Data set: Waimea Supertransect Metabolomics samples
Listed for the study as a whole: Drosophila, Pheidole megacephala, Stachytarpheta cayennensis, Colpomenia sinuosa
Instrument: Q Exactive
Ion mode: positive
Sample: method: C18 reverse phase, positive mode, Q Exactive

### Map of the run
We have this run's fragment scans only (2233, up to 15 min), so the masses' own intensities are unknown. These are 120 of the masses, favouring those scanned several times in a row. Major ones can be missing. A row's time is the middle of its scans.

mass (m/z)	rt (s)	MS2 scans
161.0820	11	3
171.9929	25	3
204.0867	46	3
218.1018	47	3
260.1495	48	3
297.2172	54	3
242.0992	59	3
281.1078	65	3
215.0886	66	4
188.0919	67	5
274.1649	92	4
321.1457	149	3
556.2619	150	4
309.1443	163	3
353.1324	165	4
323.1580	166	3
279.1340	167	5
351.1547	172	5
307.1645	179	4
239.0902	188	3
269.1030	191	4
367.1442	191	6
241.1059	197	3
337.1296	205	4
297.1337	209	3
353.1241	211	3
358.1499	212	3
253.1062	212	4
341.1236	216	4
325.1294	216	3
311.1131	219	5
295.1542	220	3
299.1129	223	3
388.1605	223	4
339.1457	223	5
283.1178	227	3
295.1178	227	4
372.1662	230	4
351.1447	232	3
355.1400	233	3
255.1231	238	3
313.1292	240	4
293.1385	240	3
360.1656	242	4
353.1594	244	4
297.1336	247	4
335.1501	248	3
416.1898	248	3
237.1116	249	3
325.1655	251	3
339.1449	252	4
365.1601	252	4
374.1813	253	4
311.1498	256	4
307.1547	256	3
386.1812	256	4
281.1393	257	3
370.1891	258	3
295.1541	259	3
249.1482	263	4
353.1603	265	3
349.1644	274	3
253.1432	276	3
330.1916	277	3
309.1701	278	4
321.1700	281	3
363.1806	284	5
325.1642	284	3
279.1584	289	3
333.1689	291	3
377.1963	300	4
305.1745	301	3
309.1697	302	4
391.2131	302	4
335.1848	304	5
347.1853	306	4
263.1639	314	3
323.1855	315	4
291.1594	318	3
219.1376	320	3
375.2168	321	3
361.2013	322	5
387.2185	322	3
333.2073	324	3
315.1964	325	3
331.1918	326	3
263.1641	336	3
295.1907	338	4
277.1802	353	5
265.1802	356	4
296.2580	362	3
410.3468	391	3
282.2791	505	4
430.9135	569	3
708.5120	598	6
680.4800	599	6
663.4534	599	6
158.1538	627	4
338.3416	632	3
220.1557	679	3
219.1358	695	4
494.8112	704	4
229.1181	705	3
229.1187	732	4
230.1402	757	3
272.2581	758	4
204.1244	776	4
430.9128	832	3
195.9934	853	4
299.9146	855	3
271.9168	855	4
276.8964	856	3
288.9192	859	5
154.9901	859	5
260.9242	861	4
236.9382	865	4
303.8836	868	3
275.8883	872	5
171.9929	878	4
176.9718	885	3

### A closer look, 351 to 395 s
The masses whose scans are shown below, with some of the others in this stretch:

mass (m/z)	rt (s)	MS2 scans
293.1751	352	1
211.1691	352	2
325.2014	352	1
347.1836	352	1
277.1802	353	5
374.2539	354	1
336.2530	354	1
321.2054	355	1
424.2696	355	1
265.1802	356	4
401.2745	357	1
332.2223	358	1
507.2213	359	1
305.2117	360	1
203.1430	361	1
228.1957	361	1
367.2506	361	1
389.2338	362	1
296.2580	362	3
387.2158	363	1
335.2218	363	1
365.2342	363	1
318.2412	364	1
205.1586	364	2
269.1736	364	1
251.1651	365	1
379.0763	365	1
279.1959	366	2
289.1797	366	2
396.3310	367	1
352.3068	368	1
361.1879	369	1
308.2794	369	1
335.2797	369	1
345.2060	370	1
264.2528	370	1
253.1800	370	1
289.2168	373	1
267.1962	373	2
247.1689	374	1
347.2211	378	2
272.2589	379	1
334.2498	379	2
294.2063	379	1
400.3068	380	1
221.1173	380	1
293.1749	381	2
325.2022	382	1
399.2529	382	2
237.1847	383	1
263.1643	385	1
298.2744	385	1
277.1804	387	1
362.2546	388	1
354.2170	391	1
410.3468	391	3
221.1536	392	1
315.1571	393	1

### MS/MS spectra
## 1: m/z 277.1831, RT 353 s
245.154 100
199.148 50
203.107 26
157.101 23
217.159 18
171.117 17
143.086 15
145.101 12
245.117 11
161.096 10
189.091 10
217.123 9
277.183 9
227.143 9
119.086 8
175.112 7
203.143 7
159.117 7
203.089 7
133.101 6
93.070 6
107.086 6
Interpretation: Not annotated.

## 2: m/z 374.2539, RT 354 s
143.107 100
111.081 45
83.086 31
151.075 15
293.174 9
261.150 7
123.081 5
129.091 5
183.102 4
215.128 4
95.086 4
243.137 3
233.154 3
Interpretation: C19H36NO6+; most likely C19H32O6 as [M+NH4]+. No structure assigned. (p = 0.95).
Fragment ions:
- 83.086: C6H11+
- 111.081: C7H11O+
- 123.081: C8H11O+
- 129.091: C7H13O2+
- 143.107: C8H15O2+
- 151.075: C9H11O2+
- 261.150: C16H21O3+
- 293.174: C17H25O4+

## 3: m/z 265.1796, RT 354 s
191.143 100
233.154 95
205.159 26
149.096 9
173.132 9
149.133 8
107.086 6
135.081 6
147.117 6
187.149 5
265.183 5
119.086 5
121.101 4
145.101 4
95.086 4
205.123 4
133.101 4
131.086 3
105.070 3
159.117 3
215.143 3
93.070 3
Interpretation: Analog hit: 3a-hydroxy-3,5a,9-trimethyl-2H,3H,3aH,4H,5H,5aH,6H,7H,8H,9bH-naphtho[1,2-b]furan-2-one | CC1=C2C3OC(=O)C(C)C3(O)CCC2(C)CCC1 | [M+H]+ | delta +14.0157 | +CH2. That gives C16H24O3 ([M+H]+). The link is tentative.
Fragment ions:
- 93.070: C7H9+ (loss of C9H16O3)
- 95.086: C7H11+ (loss of C9H14O3)
- 105.070: C8H9+ (loss of C8H16O3)
- 107.086: C8H11+ (loss of C8H14O3)
- 119.086: C9H11+ (loss of C7H14O3)
- 121.101: C9H13+ (loss of C7H12O3)
- 131.086: C10H11+ (loss of C6H14O3)
- 133.101: C10H13+ (loss of C6H12O3)
- 135.081: C9H11O+ (loss of C7H14O2)
- 145.101: C11H13+ (loss of C5H12O3)
- 147.117: C11H15+ (loss of C5H10O3)
- 149.096: C10H13O+ (loss of C6H12O2)
- 149.133: C11H17+ (loss of C5H8O3)
- 159.117: C12H15+ (loss of C4H10O3)
- 173.132: C13H17+ (loss of C3H8O3)
- 187.149: C14H19+ (loss of C2H6O3)
- 191.143: C13H19O+ (loss of C3H6O2)
- 205.159: C14H21O+ (loss of C2H4O2)
- 215.143: C15H19O+
- 233.154: C15H21O2+ (loss of CH4O)
- 265.183: C16H25O3+ precursor

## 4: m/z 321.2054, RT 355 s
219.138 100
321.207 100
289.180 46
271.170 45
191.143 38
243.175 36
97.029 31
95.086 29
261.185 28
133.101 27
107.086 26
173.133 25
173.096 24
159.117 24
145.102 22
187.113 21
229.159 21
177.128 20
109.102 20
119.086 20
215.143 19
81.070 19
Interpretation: The ion is C19H29O4+. (p = 1.00).
Fragment ions:
- 81.070: C6H9+
- 95.086: C7H11+
- 97.029: C5H5O2+
- 107.086: C8H11+
- 109.102: C8H13+
- 119.086: C9H11+
- 133.101: C10H13+ (loss of C9H16O4)
- 145.102: C11H13+ (loss of C8H16O4)
- 159.117: C12H15+ (loss of C7H14O4)
- 173.096: C12H13O+ (loss of C7H16O3)
- 173.133: C13H17+ (loss of C6H12O4)
- 177.128: C12H17O+ (loss of C7H12O3)
- 187.113: C13H15O+ (loss of C6H14O3)
- 191.143: C13H19O+ (loss of C6H10O3)
- 215.143: C15H19O+ (loss of C4H10O3)
- 219.138: C14H19O2+ (loss of C5H10O2)
- 229.159: C16H21O+ (loss of C3H8O3)
- 243.175: C17H23O+ (loss of C2H6O3)
- 261.185: C17H25O2+ (loss of C2H4O2)
- 271.170: C18H23O2+
- 289.180: C18H25O3+ (loss of CH4O)
- 321.207: C19H29O4+ precursor

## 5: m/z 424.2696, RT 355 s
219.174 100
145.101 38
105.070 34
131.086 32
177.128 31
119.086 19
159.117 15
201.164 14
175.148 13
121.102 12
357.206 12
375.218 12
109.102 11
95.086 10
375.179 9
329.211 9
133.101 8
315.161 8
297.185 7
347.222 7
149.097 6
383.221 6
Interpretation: The ion is best explained as C23H38NO6+.
Fragment ions:
- 95.086: C7H11+
- 105.070: C8H9+
- 109.102: C8H13+
- 119.086: C9H11+
- 121.102: C9H13+
- 131.086: C10H11+
- 133.101: C10H13+
- 145.101: C11H13+
- 149.097: C10H13O+
- 159.117: C12H15+
- 175.148: C13H19+
- 177.128: C12H17O+
- 201.164: C15H21+
- 219.174: C15H23O+
- 297.185: C20H25O2+
- 329.211: C21H29O3+
- 347.222: C21H31O4+ (loss of C2H7NO2)
- 357.206: C22H29O4+
- 375.218: C22H31O5+

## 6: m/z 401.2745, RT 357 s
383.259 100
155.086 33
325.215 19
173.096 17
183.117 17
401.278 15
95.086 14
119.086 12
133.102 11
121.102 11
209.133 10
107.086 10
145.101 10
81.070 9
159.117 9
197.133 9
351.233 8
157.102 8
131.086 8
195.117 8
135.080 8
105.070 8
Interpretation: By mass alone: 159.117 C12H15+, 157.102 C12H13+, 155.086 C12H11+, 145.101 C11H13+, 133.102 C10H13+, 131.086 C10H11+, 121.102 C9H13+, 119.086 C9H11+, 107.086 C8H11+, 105.070 C8H9+, 95.086 C7H11+, 81.070 C6H9+.

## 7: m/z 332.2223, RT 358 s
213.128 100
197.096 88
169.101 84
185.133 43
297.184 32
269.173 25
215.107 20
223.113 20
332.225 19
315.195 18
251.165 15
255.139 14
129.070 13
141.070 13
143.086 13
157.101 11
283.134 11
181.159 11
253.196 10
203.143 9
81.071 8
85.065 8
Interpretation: Ion formula probably C20H30NO3+. (p = 0.77).
Fragment ions:
- 81.071: C6H9+
- 85.065: C5H9O+
- 129.070: C10H9+
- 141.070: C11H9+ (loss of C9H21NO3)
- 143.086: C11H11+ (loss of C9H19NO3)
- 157.101: C12H13+ (loss of C8H17NO3)
- 169.101: C13H13+ (loss of C7H17NO3)
- 181.159: C12H21O+ (loss of C8H9NO2)
- 185.133: C14H17+ (loss of C6H13NO3)
- 203.143: C14H19O+ (loss of C6H11NO2)
- 213.128: C15H17O+ (loss of C5H13NO2)
- 215.107: C14H15O2+ (loss of C6H15NO)
- 251.165: C15H23O3+ (loss of C5H7N)
- 253.196: C19H25+ (loss of CH5NO3)
- 255.139: C17H19O2+
- 315.195: C20H27O3+ (loss of NH3)
- 332.225: C20H30NO3+ precursor

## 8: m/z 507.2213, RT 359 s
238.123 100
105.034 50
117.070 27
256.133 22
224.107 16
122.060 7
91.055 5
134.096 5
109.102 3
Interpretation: By mass alone: 134.096 C9H12N+, 117.070 C9H9+, 91.055 C7H7+. Tentative formulas, best first: C21H35N2O12+ 0.17.

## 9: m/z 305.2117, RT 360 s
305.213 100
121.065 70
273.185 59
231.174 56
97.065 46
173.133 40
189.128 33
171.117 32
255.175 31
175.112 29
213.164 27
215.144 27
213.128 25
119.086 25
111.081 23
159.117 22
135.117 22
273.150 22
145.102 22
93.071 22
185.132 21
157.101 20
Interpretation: C19H29O3+; most likely C19H28O3 as [M+H]+. No structure assigned. (p = 0.88).
Fragment ions:
- 93.071: C7H9+
- 97.065: C6H9O+
- 111.081: C7H11O+ (loss of C12H18O2)
- 119.086: C9H11+ (loss of C10H18O3)
- 121.065: C8H9O+ (loss of C11H20O2)
- 135.117: C10H15+ (loss of C9H14O3)
- 145.102: C11H13+ (loss of C8H16O3)
- 157.101: C12H13+ (loss of C7H16O3)
- 159.117: C12H15+ (loss of C7H14O3)
- 171.117: C13H15+ (loss of C6H14O3)
- 173.133: C13H17+ (loss of C6H12O3)
- 175.112: C12H15O+ (loss of C7H14O2)
- 185.132: C14H17+ (loss of C5H12O3)
- 189.128: C13H17O+ (loss of C6H12O2)
- 213.164: C16H21+ (loss of C3H8O3)
- 215.144: C15H19O+ (loss of C4H10O2)
- 231.174: C16H23O+ (loss of C3H6O2)
- 255.175: C18H23O+
- 273.185: C18H25O2+ (loss of CH4O)
- 305.213: C19H29O3+ precursor

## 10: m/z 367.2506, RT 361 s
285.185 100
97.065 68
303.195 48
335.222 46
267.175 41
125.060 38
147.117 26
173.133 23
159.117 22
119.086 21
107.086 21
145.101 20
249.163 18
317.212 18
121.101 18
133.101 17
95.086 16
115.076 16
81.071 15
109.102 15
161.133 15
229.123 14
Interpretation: By mass alone: 173.133 C13H17+, 161.133 C12H17+, 159.117 C12H15+, 147.117 C11H15+, 145.101 C11H13+, 133.101 C10H13+, 121.101 C9H13+, 119.086 C9H11+, 109.102 C8H13+, 107.086 C8H11+, 95.086 C7H11+, 81.071 C6H9+.

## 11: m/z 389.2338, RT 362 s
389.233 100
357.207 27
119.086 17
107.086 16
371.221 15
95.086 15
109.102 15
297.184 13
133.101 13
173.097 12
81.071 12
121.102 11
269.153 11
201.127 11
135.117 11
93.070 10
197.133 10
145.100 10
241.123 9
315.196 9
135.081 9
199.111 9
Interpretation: The ion is C23H33O5+. (p = 1.00).
Fragment ions:
- 81.071: C6H9+
- 93.070: C7H9+
- 95.086: C7H11+
- 107.086: C8H11+
- 109.102: C8H13+
- 119.086: C9H11+
- 121.102: C9H13+
- 133.101: C10H13+
- 135.081: C9H11O+
- 135.117: C10H15+
- 173.097: C12H13O+
- 197.133: C15H17+ (loss of C8H16O5)
- 201.127: C14H17O+ (loss of C9H16O4)
- 241.123: C16H17O2+ (loss of C7H16O3)
- 269.153: C18H21O2+ (loss of C5H12O3)
- 297.184: C20H25O2+ (loss of C3H8O3)
- 315.196: C20H27O3+ (loss of C3H6O2)
- 357.207: C22H29O4+ (loss of CH4O)
- 371.221: C23H31O4+ (loss of H2O)
- 389.233: C23H33O5+ precursor

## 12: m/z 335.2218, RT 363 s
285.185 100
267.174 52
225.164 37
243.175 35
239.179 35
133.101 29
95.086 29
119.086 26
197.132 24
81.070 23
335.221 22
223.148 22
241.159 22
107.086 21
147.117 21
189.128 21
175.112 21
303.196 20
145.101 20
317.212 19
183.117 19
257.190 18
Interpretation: The ion is C20H31O4+. (p = 1.00).
Fragment ions:
- 81.070: C6H9+
- 95.086: C7H11+
- 107.086: C8H11+
- 119.086: C9H11+
- 133.101: C10H13+
- 145.101: C11H13+ (loss of C9H18O4)
- 147.117: C11H15+ (loss of C9H16O4)
- 175.112: C12H15O+ (loss of C8H16O3)
- 183.117: C14H15+
- 189.128: C13H17O+ (loss of C7H14O3)
- 223.148: C17H19+
- 225.164: C17H21+
- 239.179: C18H23+
- 241.159: C17H21O+
- 243.175: C17H23O+ (loss of C3H8O3)
- 257.190: C18H25O+ (loss of C2H6O3)
- 267.174: C19H23O+
- 285.185: C19H25O2+
- 303.196: C19H27O3+ (loss of CH4O)
- 317.212: C20H29O3+ (loss of H2O)
- 335.221: C20H31O4+ precursor

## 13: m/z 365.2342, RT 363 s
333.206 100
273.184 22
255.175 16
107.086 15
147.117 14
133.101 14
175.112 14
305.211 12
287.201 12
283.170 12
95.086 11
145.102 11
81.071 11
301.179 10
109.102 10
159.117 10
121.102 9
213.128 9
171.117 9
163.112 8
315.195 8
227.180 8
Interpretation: By mass alone: 171.117 C13H15+, 159.117 C12H15+, 147.117 C11H15+, 145.102 C11H13+, 133.101 C10H13+, 121.102 C9H13+, 109.102 C8H13+, 107.086 C8H11+, 95.086 C7H11+, 81.071 C6H9+. Tentative formulas, best first: C21H33O5+ 0.37. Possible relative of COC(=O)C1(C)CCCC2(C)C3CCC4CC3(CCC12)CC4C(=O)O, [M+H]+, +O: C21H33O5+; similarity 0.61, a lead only.

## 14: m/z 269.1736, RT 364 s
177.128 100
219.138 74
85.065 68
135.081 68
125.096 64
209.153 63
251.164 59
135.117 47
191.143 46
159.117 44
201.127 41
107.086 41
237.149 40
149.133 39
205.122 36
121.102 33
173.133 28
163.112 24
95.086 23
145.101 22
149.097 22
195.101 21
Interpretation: The ion is C15H25O4+. (p = 1.00).
Fragment ions:
- 85.065: C5H9O+ (loss of C10H16O3)
- 95.086: C7H11+ (loss of C8H14O4)
- 107.086: C8H11+ (loss of C7H14O4)
- 121.102: C9H13+ (loss of C6H12O4)
- 125.096: C8H13O+ (loss of C7H12O3)
- 135.081: C9H11O+ (loss of C6H14O3)
- 135.117: C10H15+ (loss of C5H10O4)
- 145.101: C11H13+
- 149.097: C10H13O+ (loss of C5H12O3)
- 149.133: C11H17+ (loss of C4H8O4)
- 159.117: C12H15+
- 163.112: C11H15O+ (loss of C4H10O3)
- 173.133: C13H17+
- 177.128: C12H17O+ (loss of C3H8O3)
- 191.143: C13H19O+ (loss of C2H6O3)
- 195.101: C11H15O3+ (loss of C4H10O)
- 201.127: C14H17O+
- 205.122: C13H17O2+
- 209.153: C13H21O2+ (loss of C2H4O2)
- 219.138: C14H19O2+
- 237.149: C14H21O3+ (loss of CH4O)
- 251.164: C15H23O3+ (loss of H2O)

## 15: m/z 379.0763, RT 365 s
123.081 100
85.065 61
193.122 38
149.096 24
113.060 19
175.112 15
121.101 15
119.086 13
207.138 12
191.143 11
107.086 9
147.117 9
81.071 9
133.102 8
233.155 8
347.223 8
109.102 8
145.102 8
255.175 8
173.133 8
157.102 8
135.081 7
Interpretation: By mass alone: 173.133 C13H17+, 157.102 C12H13+, 147.117 C11H15+, 145.102 C11H13+, 135.081 C9H11O+, 133.102 C10H13+, 121.101 C9H13+, 119.086 C9H11+, 109.102 C8H13+, 107.086 C8H11+, 85.065 C5H9O+, 81.071 C6H9+.

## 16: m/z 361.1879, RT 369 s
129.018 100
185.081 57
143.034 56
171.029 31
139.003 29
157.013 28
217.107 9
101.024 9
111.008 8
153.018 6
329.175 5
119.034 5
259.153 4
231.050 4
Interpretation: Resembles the [M+Na]+ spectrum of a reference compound (COc1ccc(N2CCN(c3c(C)c(C)c4c(c3C)CC(C)(C)O4)CC2)cc1, m/z 403.2356); the precursor differs by -C3H6. So [M+Na]+ of C21H26N2O2. The scaffold is a hypothesis.
Fragment ions:
- 129.018: C6H4NNaO+•
- 143.034: C7H6NNaO+•
- 157.013: C7H4NNaO2+•
- 171.029: C8H6NNaO2+•
- 185.081: C10H12NNaO+•

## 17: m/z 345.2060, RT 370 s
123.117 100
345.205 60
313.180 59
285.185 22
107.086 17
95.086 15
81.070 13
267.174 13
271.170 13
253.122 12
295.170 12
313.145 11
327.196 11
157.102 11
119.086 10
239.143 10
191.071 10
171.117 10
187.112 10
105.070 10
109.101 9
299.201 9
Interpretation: The ion is C21H29O4+. (p = 1.00).
Fragment ions:
- 81.070: C6H9+
- 95.086: C7H11+
- 105.070: C8H9+
- 107.086: C8H11+
- 109.101: C8H13+
- 119.086: C9H11+
- 123.117: C9H15+
- 157.102: C12H13+ (loss of C9H16O4)
- 171.117: C13H15+ (loss of C8H14O4)
- 187.112: C13H15O+ (loss of C8H14O3)
- 191.071: C11H11O3+ (loss of C10H18O)
- 239.143: C17H19O+ (loss of C4H10O3)
- 267.174: C19H23O+ (loss of C2H6O3)
- 271.170: C18H23O2+ (loss of C3H6O2)
- 285.185: C19H25O2+ (loss of C2H4O2)
- 295.170: C20H23O2+
- 299.201: C20H27O2+ (loss of CH2O2)
- 313.180: C20H25O3+ (loss of CH4O)
- 327.196: C21H27O3+ (loss of H2O)
- 345.205: C21H29O4+ precursor

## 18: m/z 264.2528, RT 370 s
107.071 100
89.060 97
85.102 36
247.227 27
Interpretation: C14H34NO3+; most likely C14H30O3 as [M+NH4]+. No structure assigned. (p = 0.98). Likely class: Organooxygen compounds.
Fragment ions:
- 85.102: C6H13+
- 107.071: C4H11O3+ (loss of C10H23N)
- 247.227: C14H31O3+ (loss of NH3)
Candidates for C14H30O3 [M+NH4]+, with the chance of each:
- 2-(2-decoxyethoxy)ethanol, CCCCCCCCCCOCCOCCO 0.30
- 2-[2-(8-methylnonoxy)ethoxy]ethanol, CC(C)CCCCCCCOCCOCCO 0.07
- none of these 0.63

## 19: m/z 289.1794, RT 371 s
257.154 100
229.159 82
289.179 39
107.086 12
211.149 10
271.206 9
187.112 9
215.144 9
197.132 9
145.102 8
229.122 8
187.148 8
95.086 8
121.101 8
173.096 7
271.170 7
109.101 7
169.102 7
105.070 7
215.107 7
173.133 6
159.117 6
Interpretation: The ion is C18H25O3+. (p = 1.00).
Fragment ions:
- 95.086: C7H11+ (loss of C11H14O3)
- 105.070: C8H9+ (loss of C10H16O3)
- 107.086: C8H11+ (loss of C10H14O3)
- 109.101: C8H13+ (loss of C10H12O3)
- 121.101: C9H13+ (loss of C9H12O3)
- 145.102: C11H13+ (loss of C7H12O3)
- 159.117: C12H15+ (loss of C6H10O3)
- 169.102: C13H13+ (loss of C5H12O3)
- 173.096: C12H13O+ (loss of C6H12O2)
- 173.133: C13H17+ (loss of C5H8O3)
- 187.112: C13H15O+ (loss of C5H10O2)
- 187.148: C14H19+ (loss of C4H6O3)
- 197.132: C15H17+ (loss of C3H8O3)
- 211.149: C16H19+ (loss of C2H6O3)
- 215.107: C14H15O2+ (loss of C4H10O)
- 215.144: C15H19O+ (loss of C3H6O2)
- 229.122: C15H17O2+ (loss of C3H8O)
- 229.159: C16H21O+ (loss of C2H4O2)
- 257.154: C17H21O2+ (loss of CH4O)
- 271.170: C18H23O2+ (loss of H2O)
- 289.179: C18H25O3+ precursor

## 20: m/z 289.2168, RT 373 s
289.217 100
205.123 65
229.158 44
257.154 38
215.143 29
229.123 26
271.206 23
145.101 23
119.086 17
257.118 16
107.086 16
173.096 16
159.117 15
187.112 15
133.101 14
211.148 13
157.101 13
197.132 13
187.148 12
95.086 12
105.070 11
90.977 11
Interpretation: The ion is C19H29O2+. (p = 1.00).
Fragment ions:
- 95.086: C7H11+ (loss of C12H18O2)
- 105.070: C8H9+ (loss of C11H20O2)
- 107.086: C8H11+ (loss of C11H18O2)
- 119.086: C9H11+ (loss of C10H18O2)
- 133.101: C10H13+ (loss of C9H16O2)
- 145.101: C11H13+ (loss of C8H16O2)
- 157.101: C12H13+ (loss of C7H16O2)
- 159.117: C12H15+ (loss of C7H14O2)
- 173.096: C12H13O+ (loss of C7H16O)
- 187.112: C13H15O+ (loss of C6H14O)
- 187.148: C14H19+ (loss of C5H10O2)
- 205.123: C13H17O2+ (loss of C6H12)
- 211.148: C16H19+
- 215.143: C15H19O+ (loss of C4H10O)
- 229.158: C16H21O+ (loss of C3H8O)
- 271.206: C19H27O+ (loss of H2O)
- 289.217: C19H29O2+ precursor

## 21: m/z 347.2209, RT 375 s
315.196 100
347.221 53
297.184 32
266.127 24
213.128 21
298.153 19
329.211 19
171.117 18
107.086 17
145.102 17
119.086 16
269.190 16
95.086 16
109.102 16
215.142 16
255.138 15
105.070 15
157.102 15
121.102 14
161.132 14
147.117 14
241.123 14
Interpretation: The ion is C21H31O4+. (p = 0.99).
Fragment ions:
- 95.086: C7H11+
- 105.070: C8H9+
- 107.086: C8H11+
- 109.102: C8H13+
- 119.086: C9H11+
- 121.102: C9H13+
- 145.102: C11H13+
- 147.117: C11H15+
- 157.102: C12H13+ (loss of C9H18O4)
- 161.132: C12H17+ (loss of C9H14O4)
- 171.117: C13H15+ (loss of C8H16O4)
- 213.128: C15H17O+ (loss of C6H14O3)
- 215.142: C15H19O+ (loss of C6H12O3)
- 269.190: C19H25O+ (loss of C2H6O3)
- 297.184: C20H25O2+
- 315.196: C20H27O3+ (loss of CH4O)
- 329.211: C21H29O3+ (loss of H2O)
- 347.221: C21H31O4+ precursor

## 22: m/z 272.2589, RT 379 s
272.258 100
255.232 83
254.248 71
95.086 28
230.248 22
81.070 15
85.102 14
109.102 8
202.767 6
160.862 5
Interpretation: C16H33NO2, [M+H]+: Myristoyl Ethanolamide or an isomer (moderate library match). C(CCCCCCCCCCCC)C(=O)NCCO In shorthand, NAE 14:0. The spectrum does not place double bonds or branches.
Fragment ions:
- 81.070: C6H9+
- 85.102: C6H13+ (loss of C10H21NO2)
- 95.086: C7H11+
- 109.102: C8H13+
- 254.248: C16H32NO+ (loss of H2O)
- 255.232: C16H31O2+ (loss of NH3)
- 272.258: C16H34NO2+ precursor

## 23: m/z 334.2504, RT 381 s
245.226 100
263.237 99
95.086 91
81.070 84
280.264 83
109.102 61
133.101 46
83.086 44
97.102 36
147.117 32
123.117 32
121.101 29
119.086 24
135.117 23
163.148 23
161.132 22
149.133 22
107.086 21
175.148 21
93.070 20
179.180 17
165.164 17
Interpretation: By mass alone: 165.164 C12H21+, 163.148 C12H19+, 161.132 C12H17+, 149.133 C11H17+, 147.117 C11H15+, 135.117 C10H15+, 133.101 C10H13+, 123.117 C9H15+, 121.101 C9H13+, 119.086 C9H11+, 109.102 C8H13+, 107.086 C8H11+, 97.102 C7H13+, 95.086 C7H11+, 93.070 C7H9+, 83.086 C6H11+, 81.070 C6H9+. Tentative formulas, best first: C17H37NO3P+ 0.15; C19H32N3O2+ 0.11.

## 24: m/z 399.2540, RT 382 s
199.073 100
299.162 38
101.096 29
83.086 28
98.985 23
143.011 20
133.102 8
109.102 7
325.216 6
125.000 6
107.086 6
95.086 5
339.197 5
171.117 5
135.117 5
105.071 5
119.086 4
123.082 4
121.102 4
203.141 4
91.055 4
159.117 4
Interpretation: By mass alone: 133.102 C10H13+, 109.102 C8H13+, 107.086 C8H11+, 95.086 C7H11+, 83.086 C6H11+.

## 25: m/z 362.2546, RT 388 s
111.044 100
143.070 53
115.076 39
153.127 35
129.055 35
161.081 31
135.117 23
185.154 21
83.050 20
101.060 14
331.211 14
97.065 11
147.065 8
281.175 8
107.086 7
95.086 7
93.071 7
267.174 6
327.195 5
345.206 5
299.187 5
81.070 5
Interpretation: C18H36NO6+; most likely C18H32O6 as [M+NH4]+. No structure assigned. (p = 1.00). Likely class: Fatty Acyls.
Fragment ions:
- 81.070: C6H9+
- 83.050: C5H7O+
- 93.071: C7H9+
- 95.086: C7H11+
- 97.065: C6H9O+
- 101.060: C5H9O2+
- 107.086: C8H11+
- 111.044: C6H7O2+
- 115.076: C6H11O2+
- 129.055: C6H9O3+
- 135.117: C10H15+
- 143.070: C7H11O3+
- 147.065: C6H11O4+
- 153.127: C10H17O+
- 161.081: C7H13O4+
- 185.154: C11H21O2+ (loss of C7H15NO4)
- 281.175: C16H25O4+
- 299.187: C16H27O5+
- 331.211: C17H31O6+ (loss of CH5N)

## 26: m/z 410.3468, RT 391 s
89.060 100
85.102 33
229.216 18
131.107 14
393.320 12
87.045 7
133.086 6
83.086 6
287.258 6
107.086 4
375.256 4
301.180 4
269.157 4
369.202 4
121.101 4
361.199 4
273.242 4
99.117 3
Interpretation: C21H48NO6+; most likely C21H44O6 as [M+NH4]+. No structure assigned. (p = 0.95). Likely class: Organooxygen compounds.
Fragment ions:
- 83.086: C6H11+
- 85.102: C6H13+
- 87.045: C4H7O2+
- 107.086: C8H11+
- 131.107: C7H15O2+
- 393.320: C21H45O6+ (loss of NH3)

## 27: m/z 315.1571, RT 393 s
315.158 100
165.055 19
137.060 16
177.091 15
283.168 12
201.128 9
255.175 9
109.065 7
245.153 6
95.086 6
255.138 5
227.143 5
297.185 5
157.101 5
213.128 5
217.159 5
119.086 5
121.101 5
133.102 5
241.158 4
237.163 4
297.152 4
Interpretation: Ion formula probably C17H24NaO4+. (p = 0.84).
Fragment ions:
- 95.086: C7H11+
- 109.065: C7H9O+
- 119.086: C9H11+ (loss of C8H13NaO4)
- 121.101: C9H13+ (loss of C8H11NaO4)
- 133.102: C10H13+ (loss of C7H11NaO4)
- 137.060: C8H9O2+ (loss of C9H15NaO2)
- 157.101: C12H13+ (loss of C5H11NaO4)
- 165.055: C9H9O3+ (loss of C8H15NaO)
- 177.091: C11H13O2+ (loss of C6H11NaO2)
- 201.128: C14H17O+ (loss of C3H7NaO3)
- 213.128: C15H17O+
- 217.159: C15H21O+ (loss of C2H3NaO3)
- 227.143: C16H19O+
- 241.158: C15H22NaO+ (loss of C2H2O3)
- 315.158: C17H24NaO4+ precursor

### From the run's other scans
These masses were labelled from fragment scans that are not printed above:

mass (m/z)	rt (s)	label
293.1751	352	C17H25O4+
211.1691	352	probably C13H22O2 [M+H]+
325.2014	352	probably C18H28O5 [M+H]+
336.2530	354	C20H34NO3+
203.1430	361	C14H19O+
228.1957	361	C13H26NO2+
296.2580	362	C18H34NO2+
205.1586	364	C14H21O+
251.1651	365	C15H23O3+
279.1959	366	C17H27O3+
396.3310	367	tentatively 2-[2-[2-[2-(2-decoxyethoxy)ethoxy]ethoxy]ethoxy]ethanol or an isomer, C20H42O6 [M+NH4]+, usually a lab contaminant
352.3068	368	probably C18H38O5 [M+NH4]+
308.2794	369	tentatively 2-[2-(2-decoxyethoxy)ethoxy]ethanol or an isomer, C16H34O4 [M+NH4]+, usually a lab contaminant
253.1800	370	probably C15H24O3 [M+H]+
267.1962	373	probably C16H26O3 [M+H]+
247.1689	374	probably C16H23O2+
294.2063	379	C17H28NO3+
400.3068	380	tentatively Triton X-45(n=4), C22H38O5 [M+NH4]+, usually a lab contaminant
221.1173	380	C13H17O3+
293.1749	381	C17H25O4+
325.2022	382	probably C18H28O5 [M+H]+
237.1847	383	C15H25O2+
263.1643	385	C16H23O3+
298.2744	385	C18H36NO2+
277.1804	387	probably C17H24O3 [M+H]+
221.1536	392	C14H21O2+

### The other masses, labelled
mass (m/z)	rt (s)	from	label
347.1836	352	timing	probably [M+Na]+ of the molecule that gives 325.2014 (C18H28O5)
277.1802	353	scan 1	not assigned
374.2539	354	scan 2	probably C19H32O6 [M+NH4]+
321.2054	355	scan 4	C19H29O4+
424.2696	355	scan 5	C23H38NO6+
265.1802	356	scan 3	probably C16H24O3 [M+H]+
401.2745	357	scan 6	not assigned
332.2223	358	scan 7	tentatively C20H30NO3+
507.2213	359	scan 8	not assigned
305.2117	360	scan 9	probably C19H28O3 [M+H]+
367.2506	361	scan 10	not assigned
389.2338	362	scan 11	C23H33O5+
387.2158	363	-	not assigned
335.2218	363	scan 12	C20H31O4+
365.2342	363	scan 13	not assigned
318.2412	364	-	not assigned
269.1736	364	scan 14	C15H25O4+
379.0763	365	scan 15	not assigned
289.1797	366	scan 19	C18H25O3+
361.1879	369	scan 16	probably C21H26N2O2 [M+Na]+
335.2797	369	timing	probably [M+H]+ of the molecule that gives 352.3068 (C18H38O5)
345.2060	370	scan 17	C21H29O4+
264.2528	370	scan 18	probably C14H30O3 [M+NH4]+
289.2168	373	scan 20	C19H29O2+
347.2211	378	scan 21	C21H31O4+
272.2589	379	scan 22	tentatively Myristoyl Ethanolamide or an isomer, C16H33NO2 [M+H]+
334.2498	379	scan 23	not assigned
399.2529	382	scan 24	not assigned
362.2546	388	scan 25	probably C18H32O6 [M+NH4]+
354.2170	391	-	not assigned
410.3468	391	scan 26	probably C21H44O6 [M+NH4]+
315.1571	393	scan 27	tentatively C17H24NaO4+

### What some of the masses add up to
- At 352 s, 2 masses probably come from one molecule, C18H28O5: 325.2014 [M+H]+ and 347.1836 [M+Na]+.
- At 368 s, 2 masses probably come from one molecule, C18H38O5: 352.3068 [M+NH4]+ and 335.2797 [M+H]+.